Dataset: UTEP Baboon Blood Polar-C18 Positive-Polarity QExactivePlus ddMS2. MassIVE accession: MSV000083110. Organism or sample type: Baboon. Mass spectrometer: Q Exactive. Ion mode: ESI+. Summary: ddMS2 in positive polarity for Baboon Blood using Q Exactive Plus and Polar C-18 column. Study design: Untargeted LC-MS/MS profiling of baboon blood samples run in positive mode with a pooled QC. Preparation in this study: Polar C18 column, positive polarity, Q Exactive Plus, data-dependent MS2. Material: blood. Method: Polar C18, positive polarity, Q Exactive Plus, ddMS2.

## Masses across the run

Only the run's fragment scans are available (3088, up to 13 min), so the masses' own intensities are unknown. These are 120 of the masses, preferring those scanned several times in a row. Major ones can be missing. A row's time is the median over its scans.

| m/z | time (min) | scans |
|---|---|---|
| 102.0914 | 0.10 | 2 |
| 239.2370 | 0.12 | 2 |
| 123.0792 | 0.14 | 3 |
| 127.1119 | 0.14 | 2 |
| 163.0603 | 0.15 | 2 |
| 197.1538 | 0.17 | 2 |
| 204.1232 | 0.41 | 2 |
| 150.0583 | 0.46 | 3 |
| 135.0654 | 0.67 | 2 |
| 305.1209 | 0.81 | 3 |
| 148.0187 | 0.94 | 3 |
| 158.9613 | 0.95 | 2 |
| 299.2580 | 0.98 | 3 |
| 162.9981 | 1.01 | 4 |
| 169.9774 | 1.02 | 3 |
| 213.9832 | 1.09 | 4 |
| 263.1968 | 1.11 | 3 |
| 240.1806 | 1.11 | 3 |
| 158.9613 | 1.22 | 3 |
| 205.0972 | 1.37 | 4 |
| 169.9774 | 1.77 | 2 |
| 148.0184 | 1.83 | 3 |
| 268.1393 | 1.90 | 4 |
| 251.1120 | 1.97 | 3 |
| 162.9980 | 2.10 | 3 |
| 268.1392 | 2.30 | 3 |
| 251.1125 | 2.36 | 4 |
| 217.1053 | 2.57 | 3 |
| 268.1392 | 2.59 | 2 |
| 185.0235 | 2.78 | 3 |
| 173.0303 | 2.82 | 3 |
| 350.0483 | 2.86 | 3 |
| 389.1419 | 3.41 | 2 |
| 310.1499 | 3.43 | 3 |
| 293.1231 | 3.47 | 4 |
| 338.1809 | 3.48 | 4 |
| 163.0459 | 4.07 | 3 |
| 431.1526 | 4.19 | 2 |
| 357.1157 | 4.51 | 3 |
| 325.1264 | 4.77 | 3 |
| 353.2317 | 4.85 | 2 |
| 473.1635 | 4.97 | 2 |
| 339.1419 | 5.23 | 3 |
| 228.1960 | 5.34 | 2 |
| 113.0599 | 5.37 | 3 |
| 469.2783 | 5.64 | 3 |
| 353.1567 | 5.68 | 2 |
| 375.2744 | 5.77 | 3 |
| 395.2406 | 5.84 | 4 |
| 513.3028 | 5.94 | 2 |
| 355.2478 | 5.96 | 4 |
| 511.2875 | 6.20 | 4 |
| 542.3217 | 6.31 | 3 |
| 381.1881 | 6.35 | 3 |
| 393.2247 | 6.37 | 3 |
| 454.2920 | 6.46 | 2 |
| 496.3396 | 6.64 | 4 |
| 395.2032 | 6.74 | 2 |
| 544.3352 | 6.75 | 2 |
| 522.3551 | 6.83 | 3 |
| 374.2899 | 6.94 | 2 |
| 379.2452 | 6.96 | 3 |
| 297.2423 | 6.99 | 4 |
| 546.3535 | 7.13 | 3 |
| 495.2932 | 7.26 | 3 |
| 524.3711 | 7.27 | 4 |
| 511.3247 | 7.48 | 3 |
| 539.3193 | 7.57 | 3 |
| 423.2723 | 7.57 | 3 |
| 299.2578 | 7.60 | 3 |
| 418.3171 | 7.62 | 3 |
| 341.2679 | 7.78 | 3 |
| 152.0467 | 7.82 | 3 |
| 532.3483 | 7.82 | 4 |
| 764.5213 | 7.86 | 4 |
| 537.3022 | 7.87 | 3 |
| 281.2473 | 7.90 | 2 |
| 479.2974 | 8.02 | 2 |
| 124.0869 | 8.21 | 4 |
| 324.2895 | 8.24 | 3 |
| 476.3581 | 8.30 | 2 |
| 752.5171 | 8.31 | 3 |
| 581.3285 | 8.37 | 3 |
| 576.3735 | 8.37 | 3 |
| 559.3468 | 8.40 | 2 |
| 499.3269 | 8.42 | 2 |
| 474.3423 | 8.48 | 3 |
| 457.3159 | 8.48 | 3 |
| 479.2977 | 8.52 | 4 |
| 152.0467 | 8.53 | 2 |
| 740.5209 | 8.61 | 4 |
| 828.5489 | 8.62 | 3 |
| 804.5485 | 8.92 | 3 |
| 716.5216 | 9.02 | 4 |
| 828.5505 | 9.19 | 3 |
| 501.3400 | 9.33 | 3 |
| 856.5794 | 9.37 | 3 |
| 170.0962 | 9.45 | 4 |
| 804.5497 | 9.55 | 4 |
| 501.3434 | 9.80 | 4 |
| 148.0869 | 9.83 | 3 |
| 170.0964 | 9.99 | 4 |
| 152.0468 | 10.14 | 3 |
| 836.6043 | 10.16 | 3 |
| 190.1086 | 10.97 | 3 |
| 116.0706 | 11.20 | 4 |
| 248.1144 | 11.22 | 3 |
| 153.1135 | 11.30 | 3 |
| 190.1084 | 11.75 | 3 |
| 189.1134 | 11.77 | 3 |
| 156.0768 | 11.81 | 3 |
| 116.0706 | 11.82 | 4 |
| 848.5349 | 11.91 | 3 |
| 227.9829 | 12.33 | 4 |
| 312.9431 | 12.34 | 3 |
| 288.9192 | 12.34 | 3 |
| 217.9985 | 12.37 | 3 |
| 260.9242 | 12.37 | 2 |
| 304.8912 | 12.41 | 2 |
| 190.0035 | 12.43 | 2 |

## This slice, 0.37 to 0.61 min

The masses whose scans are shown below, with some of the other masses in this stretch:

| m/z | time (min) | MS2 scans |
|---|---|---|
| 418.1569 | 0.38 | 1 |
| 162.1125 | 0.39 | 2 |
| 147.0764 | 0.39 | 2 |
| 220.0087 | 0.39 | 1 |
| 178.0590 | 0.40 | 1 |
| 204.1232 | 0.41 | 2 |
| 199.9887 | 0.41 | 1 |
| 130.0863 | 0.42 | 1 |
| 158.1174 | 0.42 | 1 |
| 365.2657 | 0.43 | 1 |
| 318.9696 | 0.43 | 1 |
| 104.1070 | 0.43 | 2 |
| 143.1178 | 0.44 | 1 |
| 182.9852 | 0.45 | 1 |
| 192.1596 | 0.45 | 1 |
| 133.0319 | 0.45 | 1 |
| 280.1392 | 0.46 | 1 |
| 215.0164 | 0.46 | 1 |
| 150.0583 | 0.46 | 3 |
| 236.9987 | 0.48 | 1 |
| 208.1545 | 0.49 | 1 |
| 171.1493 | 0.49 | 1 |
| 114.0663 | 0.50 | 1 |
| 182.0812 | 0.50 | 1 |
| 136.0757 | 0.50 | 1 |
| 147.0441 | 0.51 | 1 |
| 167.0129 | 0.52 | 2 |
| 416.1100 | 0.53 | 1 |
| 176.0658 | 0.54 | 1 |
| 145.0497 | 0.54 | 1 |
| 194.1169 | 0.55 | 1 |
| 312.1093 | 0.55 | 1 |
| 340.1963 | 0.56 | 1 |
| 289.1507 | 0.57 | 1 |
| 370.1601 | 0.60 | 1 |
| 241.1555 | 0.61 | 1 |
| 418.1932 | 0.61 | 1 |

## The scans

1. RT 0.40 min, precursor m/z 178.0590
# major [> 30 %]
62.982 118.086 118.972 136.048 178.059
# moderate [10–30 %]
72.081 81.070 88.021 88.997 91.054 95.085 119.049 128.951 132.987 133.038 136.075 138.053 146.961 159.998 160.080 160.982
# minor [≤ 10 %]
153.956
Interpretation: Ion formula probably C6H9N3NaO2+. Another ion of the same compound would help confirm this.

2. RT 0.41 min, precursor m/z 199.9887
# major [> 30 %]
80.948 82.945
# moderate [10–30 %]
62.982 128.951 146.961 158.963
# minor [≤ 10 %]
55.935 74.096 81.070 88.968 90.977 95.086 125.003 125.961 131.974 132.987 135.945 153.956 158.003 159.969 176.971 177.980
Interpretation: Likely inorganic or metal-containing ion.

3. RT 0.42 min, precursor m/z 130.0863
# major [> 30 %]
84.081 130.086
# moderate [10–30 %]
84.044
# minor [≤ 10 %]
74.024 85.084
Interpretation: [M+H]+ of C6H11NO2; best candidate, uncertain: Pipecolic acid, O=C(O)C1CCCCN1.
Structure candidates for C6H11NO2 [M+H]+, most likely first:
- 0.69 Pipecolic acid, O=C(O)C1CCCCN1
- 0.31 not listed

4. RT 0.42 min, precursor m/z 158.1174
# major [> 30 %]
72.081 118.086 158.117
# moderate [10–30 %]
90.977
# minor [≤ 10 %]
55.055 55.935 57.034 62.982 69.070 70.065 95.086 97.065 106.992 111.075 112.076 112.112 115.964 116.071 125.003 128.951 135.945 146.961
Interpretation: Fragment formulas: 118.086 C5H12NO2+, 72.081 C4H10N+. Ion formula probably C8H16NO2+.

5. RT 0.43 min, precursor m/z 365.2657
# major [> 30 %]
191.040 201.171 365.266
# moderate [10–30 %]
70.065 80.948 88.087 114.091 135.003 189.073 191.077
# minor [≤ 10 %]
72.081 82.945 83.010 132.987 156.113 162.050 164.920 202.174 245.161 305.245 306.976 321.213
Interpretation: Fragments with one fitting formula: 156.113 C7H14N3O+, 114.091 C6H12NO+, 88.087 C3H10N3+, 72.081 C4H10N+, 70.065 C4H8N+.

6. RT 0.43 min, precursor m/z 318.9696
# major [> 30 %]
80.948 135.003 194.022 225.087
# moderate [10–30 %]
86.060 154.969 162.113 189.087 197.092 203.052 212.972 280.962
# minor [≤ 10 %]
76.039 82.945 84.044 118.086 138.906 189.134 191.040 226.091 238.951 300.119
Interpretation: Fragments with one fitting formula: 118.086 C5H12NO2+, 86.060 C4H8NO+, 84.044 C4H6NO+, 76.039 C2H6NO2+.

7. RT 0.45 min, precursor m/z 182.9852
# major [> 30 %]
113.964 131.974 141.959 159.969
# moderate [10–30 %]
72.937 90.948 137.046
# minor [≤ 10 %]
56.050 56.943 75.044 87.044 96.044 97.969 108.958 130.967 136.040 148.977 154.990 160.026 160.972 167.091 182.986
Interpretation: Likely inorganic or metal-containing ion.

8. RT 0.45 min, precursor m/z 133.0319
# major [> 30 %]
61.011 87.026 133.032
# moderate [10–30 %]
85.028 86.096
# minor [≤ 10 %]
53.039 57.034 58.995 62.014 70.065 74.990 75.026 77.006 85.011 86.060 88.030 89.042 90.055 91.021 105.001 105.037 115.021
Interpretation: Losses from the precursor: CH2O2 to 87.026, CH4S to 85.028. Fragments with one fitting formula: 85.028 C4H5O2+.

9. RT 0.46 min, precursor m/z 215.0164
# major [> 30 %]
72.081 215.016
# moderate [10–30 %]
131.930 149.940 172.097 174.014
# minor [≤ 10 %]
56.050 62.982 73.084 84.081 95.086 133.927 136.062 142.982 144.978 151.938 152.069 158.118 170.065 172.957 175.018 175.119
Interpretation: Ion formula probably C6H8NaO7+. This spectrum alone may not be enough to confirm it.

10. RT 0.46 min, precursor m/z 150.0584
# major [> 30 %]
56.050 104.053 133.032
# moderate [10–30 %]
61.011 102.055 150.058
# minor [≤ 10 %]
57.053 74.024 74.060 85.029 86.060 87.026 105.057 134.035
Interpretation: Putatively Methionine (C5H11NO2S, [M+H]+): CSCCC(N)C(=O)O A positional isomer or stereoisomer could give the same spectrum.

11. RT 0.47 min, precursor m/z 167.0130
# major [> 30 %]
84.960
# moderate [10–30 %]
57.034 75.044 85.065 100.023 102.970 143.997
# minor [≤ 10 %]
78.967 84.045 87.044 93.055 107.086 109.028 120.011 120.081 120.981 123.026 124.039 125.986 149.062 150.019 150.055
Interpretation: Likely inorganic or metal-containing ion. A better scan would help confirm this.

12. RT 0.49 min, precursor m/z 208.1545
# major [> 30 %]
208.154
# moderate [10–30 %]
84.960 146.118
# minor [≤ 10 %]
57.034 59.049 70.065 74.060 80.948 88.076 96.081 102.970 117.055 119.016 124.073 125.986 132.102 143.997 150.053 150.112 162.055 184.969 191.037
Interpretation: Assigned product ions: 150.112 C6H16NO3+, 146.118 C7H16NO2+, 70.065 C4H8N+. Ion formula probably C9H22NO4+.

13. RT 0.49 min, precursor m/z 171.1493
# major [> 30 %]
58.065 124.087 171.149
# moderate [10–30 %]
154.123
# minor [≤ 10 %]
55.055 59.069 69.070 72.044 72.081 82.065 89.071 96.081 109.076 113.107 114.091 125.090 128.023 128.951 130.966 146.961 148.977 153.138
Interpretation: C9H19N2O+; most likely C9H18N2O as [M+H]+. No structure assigned.
Structure candidates for C9H18N2O [M+H]+, most likely first:
- 0.10 CC1(C)CC(=NO)CC(C)(C)N1
- 0.90 not listed

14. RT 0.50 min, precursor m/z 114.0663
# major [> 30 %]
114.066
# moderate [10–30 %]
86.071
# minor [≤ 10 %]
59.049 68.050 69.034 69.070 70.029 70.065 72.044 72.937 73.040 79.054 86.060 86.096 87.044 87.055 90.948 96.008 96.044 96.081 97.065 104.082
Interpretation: Assigned product ions: 86.071 C3H8N3+, 70.029 C3H4NO+. C4H8N3O+; most likely C4H7N3O as [M+H]+. No structure assigned.

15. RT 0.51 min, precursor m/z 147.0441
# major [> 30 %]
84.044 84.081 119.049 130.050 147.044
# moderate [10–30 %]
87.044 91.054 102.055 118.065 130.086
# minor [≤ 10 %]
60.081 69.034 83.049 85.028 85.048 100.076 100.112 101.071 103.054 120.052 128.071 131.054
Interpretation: Losses from the precursor: CO to 119.049. Fragments with one fitting formula: 103.054 C8H7+, 91.054 C7H7+, 84.081 C5H10N+, 84.044 C4H6NO+, 69.034 C4H5O+.

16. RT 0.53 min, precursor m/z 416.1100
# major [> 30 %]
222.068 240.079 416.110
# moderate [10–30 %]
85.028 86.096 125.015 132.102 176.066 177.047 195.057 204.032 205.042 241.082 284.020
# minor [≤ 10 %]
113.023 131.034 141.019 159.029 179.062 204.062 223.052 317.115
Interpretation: C18H23ClNO8+; most likely C18H22ClNO8 as [M+H]+. No structure assigned.
Structure candidates for C18H22ClNO8 [M+H]+, most likely first:
- 0.13 NC1(c2ccccc2Cl)CCCC(OC2OC(C(=O)O)C(O)C(O)C2O)C1=O (in silico)
- 0.87 not listed

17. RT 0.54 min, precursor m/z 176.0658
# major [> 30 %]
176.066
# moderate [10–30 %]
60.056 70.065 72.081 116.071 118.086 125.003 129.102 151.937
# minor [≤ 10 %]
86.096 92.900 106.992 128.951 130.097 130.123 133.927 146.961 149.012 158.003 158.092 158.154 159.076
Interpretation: Unknown.

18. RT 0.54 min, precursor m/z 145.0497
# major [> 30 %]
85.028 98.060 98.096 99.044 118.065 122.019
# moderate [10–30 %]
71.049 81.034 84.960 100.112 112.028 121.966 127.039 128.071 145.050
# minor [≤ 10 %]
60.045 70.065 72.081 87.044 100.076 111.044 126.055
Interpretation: The ion is C6H9O4+.

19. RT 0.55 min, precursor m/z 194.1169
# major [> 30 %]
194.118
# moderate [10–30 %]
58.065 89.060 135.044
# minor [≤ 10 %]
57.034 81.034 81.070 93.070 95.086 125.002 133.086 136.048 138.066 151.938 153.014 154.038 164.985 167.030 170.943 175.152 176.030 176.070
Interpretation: Ion formula probably C11H16NO2+.

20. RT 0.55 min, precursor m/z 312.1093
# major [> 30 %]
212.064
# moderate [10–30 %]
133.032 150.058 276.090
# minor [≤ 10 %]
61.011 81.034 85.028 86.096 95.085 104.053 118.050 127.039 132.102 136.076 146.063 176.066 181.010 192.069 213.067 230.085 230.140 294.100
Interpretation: Fragments with one fitting formula: 136.076 C8H10NO+, 132.102 C6H14NO2+, 86.096 C5H12N+.

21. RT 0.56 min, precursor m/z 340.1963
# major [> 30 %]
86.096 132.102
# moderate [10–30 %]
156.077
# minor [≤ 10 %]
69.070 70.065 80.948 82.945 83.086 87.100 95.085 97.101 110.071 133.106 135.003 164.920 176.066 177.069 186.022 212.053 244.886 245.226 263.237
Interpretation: Ranked ion formulas (unconfirmed): C14H30NO8+, score 0.35. Fragments with one fitting formula: 156.077 C6H10N3O2+, 132.102 C6H14NO2+, 86.096 C5H12N+.

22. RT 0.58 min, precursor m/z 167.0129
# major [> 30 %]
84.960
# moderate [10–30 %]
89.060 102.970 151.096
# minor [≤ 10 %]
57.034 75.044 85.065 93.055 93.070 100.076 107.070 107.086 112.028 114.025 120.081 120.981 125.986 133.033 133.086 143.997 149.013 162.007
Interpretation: Likely inorganic or metal-containing ion.

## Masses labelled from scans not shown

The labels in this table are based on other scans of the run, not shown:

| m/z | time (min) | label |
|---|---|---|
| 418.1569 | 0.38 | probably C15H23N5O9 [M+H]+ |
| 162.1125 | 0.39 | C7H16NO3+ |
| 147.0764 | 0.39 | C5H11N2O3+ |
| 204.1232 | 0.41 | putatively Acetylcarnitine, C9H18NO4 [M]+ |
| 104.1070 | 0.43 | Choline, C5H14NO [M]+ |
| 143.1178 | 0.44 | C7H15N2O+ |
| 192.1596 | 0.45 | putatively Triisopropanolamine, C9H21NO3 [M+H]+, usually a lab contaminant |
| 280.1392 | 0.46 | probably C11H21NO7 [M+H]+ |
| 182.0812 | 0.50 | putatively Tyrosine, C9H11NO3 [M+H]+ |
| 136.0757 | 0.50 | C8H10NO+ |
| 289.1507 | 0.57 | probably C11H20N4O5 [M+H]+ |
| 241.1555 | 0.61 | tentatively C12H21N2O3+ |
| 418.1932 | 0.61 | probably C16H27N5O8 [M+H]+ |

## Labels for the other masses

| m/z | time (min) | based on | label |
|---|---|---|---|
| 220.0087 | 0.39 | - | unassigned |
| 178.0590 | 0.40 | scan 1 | tentatively C6H9N3NaO2+ |
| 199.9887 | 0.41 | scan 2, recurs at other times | probably an inorganic or metal-containing ion (perhaps background, or a peak's tail) |
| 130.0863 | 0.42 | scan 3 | tentatively Pipecolic acid, C6H11NO2 [M+H]+ |
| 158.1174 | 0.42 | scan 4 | tentatively C8H16NO2+ |
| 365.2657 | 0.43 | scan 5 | unassigned |
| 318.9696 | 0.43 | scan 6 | unassigned |
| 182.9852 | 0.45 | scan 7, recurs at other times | probably an inorganic or metal-containing ion (perhaps background, or a peak's tail) |
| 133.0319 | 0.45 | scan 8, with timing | probably [M+H-NH3]+ of the molecule that gives 150.0583 (putatively Methionine) |
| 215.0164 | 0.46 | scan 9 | tentatively C6H8NaO7+ |
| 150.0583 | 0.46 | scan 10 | putatively Methionine, C5H11NO2S [M+H]+ |
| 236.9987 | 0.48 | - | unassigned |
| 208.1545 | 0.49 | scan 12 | tentatively C9H22NO4+ |
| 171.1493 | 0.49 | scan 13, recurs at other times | probably C9H18N2O [M+H]+ (perhaps background, or a peak's tail) |
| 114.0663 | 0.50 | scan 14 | probably C4H7N3O [M+H]+ |
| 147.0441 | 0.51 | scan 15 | unassigned |
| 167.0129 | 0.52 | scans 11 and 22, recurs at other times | probably an inorganic or metal-containing ion (perhaps background, or a peak's tail) |
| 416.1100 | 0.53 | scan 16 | probably C18H22ClNO8 [M+H]+ |
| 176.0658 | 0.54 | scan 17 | unassigned |
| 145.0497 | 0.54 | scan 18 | probably C6H9O4+ |
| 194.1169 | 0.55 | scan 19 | tentatively C11H16NO2+ |
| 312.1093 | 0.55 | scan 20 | unassigned |
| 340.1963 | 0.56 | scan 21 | unassigned |
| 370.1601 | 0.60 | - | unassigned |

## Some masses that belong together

- At 0.46 min, 2 masses probably come from one molecule, putatively Methionine (C5H11NO2S): 150.0583 [M+H]+ and 133.0319 [M+H-NH3]+.